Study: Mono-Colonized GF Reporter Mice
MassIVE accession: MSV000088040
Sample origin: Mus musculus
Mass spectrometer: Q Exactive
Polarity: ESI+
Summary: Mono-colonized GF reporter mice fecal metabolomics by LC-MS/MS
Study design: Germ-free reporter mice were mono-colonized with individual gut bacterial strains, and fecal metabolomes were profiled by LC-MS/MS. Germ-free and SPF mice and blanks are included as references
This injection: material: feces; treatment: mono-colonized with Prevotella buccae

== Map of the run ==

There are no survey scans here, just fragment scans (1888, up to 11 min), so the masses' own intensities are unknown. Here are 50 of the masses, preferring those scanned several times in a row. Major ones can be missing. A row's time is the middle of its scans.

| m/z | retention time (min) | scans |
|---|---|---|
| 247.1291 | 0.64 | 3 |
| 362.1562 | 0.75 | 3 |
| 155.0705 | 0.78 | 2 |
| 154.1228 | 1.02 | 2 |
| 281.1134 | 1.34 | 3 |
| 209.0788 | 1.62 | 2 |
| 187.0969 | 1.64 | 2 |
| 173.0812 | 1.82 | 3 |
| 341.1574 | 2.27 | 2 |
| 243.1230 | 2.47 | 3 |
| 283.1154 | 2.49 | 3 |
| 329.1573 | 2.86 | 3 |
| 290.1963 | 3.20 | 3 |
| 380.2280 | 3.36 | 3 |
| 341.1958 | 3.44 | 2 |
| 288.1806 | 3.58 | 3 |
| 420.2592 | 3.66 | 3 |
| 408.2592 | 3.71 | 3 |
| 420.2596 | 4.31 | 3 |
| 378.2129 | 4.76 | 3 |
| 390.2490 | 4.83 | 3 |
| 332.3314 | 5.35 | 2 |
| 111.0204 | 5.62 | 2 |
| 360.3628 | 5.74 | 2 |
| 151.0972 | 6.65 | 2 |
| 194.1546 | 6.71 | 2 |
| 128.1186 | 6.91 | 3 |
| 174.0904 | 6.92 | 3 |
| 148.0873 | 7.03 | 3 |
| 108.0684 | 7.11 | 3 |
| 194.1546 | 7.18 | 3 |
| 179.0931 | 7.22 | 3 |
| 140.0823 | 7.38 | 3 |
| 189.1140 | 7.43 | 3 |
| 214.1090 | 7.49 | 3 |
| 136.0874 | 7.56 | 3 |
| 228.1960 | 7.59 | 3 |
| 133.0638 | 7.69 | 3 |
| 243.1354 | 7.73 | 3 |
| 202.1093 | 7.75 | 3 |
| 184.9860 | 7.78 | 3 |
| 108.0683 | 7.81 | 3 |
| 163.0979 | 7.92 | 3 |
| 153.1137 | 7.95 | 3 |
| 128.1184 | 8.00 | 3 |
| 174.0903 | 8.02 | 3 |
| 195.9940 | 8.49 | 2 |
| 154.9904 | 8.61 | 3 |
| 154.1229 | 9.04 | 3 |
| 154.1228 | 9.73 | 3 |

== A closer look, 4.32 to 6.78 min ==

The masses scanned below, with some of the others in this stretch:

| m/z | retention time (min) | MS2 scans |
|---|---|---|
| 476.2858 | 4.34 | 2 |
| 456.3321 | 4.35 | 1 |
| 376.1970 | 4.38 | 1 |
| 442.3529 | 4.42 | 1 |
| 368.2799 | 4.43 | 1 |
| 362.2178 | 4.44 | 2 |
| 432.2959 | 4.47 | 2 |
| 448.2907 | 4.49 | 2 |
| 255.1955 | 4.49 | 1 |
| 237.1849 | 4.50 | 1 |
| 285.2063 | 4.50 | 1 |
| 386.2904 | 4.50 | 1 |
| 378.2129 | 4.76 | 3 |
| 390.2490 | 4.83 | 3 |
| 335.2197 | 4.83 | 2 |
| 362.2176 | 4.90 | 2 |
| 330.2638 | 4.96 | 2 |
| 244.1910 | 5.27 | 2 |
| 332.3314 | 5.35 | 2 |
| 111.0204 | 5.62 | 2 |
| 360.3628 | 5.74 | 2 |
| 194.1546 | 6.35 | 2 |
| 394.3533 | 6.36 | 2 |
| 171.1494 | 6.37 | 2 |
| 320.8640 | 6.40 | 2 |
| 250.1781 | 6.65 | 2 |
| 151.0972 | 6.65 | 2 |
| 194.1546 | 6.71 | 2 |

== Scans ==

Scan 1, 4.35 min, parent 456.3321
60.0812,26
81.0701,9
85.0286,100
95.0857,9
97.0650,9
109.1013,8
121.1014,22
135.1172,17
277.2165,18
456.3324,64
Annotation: [M+H]+ of CAR 18:2;O2, C25H45NO6 (rule-based lipid annotation).
Assigned peaks:
  456.3324 C25H46NO6+ precursor
  277.2165 C18H29O2+
  135.1172 C10H15+
  109.1013 C8H13+
  97.0650 C6H9O+
  95.0857 C7H11+
  85.0286 C4H5O2+
  81.0701 C6H9+
  60.0812 C3H10N+

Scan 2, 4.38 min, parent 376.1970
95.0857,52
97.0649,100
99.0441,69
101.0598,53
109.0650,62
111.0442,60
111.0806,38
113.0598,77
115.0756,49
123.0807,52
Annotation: Ion formula C17H30NO8+; adduct and structure open.
Assigned peaks:
  115.0756 C6H11O2+
  113.0598 C6H9O2+
  111.0806 C7H11O+
  111.0442 C6H7O2+
  109.0650 C7H9O+
  101.0598 C5H9O2+
  99.0441 C5H7O2+
  97.0649 C6H9O+
  95.0857 C7H11+

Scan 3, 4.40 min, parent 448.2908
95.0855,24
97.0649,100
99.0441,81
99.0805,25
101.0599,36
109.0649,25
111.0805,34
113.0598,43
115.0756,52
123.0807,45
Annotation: C22H42NO8+; most likely C22H38O8 as [M+NH4]+. No structure assigned.
Assigned peaks:
  115.0756 C6H11O2+
  113.0598 C6H9O2+
  111.0805 C7H11O+
  109.0649 C7H9O+
  101.0599 C5H9O2+
  99.0805 C6H11O+
  99.0441 C5H7O2+
  97.0649 C6H9O+
  95.0855 C7H11+

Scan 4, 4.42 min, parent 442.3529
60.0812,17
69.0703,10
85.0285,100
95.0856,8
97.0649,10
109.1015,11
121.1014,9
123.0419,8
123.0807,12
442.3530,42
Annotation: Fragments are those of a acylcarnitine. Mass fits CAR 18:1;O, C25H47NO5, as [M+H]+.
Assigned peaks:
  442.3530 C25H48NO5+ precursor
  109.1015 C8H13+
  97.0649 C6H9O+
  95.0856 C7H11+
  85.0285 C4H5O2+
  69.0703 C5H9+
  60.0812 C3H10N+

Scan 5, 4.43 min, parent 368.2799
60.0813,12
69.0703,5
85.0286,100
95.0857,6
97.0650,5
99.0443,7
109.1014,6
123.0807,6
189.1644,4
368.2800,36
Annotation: acylcarnitine; CAR 14:2; C21H37NO4; [M+H]+.
Assigned peaks:
  368.2800 C21H38NO4+ precursor
  189.1644 C14H21+
  109.1014 C8H13+
  99.0443 C5H7O2+
  97.0650 C6H9O+
  95.0857 C7H11+
  85.0286 C4H5O2+
  69.0703 C5H9+
  60.0813 C3H10N+

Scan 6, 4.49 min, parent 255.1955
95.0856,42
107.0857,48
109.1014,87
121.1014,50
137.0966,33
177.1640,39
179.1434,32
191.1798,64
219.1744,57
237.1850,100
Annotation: Ion formula C15H27O3+; adduct and structure open.
Assigned peaks:
  237.1850 C15H25O2+ loss of H2O
  219.1744 C15H23O+ loss of 2 H2O
  191.1798 C14H23+ loss of CH2O2 + H2O
  179.1434 C12H19O+ loss of C3H8O2
  177.1640 C13H21+ loss of C2H6O3
  137.0966 C9H13O+
  109.1014 C8H13+
  107.0857 C8H11+
  95.0856 C7H11+

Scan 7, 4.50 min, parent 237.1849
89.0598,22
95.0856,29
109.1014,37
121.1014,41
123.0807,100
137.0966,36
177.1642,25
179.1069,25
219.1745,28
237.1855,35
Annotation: Ion formula C15H25O2+; adduct and structure open.
Assigned peaks:
  237.1855 C15H25O2+ precursor
  219.1745 C15H23O+ loss of H2O
  179.1069 C11H15O2+ loss of C4H10
  177.1642 C13H21+ loss of C2H4O2
  137.0966 C9H13O+
  109.1014 C8H13+
  95.0856 C7H11+

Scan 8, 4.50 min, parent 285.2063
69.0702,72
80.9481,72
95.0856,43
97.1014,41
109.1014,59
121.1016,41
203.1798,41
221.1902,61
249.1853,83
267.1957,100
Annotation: Ion formula C16H29O4+; adduct and structure open.
Assigned peaks:
  267.1957 C16H27O3+ loss of H2O
  249.1853 C16H25O2+ loss of 2 H2O
  221.1902 C15H25O+ loss of CH2O2 + H2O
  203.1798 C15H23+
  109.1014 C8H13+
  97.1014 C7H13+
  95.0856 C7H11+
  69.0702 C5H9+

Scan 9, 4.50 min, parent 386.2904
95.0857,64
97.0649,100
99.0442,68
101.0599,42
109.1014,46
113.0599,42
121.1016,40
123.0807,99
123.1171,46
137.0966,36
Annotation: Ion formula C21H40NO5+; adduct and structure open.
Assigned peaks:
  137.0966 C9H13O+
  123.1171 C9H15+
  113.0599 C6H9O2+
  109.1014 C8H13+
  101.0599 C5H9O2+
  99.0442 C5H7O2+
  97.0649 C6H9O+
  95.0857 C7H11+

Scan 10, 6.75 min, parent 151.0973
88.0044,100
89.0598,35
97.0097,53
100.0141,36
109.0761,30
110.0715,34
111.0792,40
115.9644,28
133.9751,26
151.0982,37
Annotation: Tentative composition C7H11N4+. A better scan would help confirm this. Some main peaks are unassigned, so the spectrum may be mixed.

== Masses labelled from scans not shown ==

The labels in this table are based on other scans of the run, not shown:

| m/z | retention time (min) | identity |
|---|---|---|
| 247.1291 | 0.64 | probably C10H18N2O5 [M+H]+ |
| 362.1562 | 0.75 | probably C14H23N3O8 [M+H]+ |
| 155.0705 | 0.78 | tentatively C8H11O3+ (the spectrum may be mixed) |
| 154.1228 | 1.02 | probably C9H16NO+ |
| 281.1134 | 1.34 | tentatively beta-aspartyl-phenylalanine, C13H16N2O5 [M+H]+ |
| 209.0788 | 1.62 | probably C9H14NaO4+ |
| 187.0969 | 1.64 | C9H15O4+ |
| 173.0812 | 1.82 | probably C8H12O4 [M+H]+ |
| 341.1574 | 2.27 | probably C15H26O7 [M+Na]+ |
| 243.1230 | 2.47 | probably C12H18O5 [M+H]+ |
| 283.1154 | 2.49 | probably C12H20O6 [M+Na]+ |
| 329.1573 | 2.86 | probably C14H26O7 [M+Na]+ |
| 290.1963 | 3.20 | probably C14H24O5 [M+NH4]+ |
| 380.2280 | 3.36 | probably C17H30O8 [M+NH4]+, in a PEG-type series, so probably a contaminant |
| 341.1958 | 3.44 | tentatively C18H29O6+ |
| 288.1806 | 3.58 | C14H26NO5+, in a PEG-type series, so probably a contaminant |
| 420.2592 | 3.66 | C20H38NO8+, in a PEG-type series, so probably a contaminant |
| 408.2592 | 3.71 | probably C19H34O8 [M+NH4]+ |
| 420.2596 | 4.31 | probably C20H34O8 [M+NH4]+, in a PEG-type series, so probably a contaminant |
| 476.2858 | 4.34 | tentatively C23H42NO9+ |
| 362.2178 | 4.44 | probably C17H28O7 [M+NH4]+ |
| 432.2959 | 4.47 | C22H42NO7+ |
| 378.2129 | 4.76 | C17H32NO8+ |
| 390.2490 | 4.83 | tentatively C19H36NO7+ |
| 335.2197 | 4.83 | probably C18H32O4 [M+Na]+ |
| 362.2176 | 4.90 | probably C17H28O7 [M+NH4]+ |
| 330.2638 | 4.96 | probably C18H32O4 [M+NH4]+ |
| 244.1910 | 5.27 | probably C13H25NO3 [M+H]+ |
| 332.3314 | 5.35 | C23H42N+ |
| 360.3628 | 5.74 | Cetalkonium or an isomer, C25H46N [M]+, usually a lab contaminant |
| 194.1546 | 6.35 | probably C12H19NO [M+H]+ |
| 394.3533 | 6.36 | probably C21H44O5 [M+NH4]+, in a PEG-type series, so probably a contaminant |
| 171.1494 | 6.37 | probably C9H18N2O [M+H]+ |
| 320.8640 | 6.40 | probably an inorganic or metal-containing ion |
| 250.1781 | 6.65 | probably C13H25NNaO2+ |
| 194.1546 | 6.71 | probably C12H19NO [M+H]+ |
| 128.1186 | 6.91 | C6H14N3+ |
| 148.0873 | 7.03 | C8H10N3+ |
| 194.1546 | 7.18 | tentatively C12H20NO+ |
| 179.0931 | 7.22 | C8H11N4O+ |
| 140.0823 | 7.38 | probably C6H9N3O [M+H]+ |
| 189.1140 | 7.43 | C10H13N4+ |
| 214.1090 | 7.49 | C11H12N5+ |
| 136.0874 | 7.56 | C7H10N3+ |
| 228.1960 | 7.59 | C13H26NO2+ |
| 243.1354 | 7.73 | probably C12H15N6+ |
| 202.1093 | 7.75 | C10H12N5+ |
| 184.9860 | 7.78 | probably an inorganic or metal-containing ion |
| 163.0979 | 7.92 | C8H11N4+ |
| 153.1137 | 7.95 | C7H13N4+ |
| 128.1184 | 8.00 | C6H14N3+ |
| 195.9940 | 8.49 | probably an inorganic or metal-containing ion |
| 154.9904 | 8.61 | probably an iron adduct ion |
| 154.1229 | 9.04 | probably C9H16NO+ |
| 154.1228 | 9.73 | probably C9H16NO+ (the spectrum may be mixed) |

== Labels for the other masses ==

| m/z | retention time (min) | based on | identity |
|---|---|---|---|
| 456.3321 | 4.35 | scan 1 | CAR 18:2;O2, C25H45NO6 [M+H]+ |
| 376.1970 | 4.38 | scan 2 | C17H30NO8+ |
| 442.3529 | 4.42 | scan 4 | CAR 18:1;O, C25H47NO5 [M+H]+ |
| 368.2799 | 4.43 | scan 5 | CAR 14:2, C21H37NO4 [M+H]+ |
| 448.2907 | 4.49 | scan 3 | probably C22H38O8 [M+NH4]+ |
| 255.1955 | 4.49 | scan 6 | C15H27O3+ |
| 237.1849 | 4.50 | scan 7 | C15H25O2+ |
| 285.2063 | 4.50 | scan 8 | C16H29O4+ |
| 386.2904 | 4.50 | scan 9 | C21H40NO5+ |
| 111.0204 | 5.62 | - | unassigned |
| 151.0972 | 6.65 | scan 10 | tentatively C7H11N4+ (the spectrum may be mixed) |
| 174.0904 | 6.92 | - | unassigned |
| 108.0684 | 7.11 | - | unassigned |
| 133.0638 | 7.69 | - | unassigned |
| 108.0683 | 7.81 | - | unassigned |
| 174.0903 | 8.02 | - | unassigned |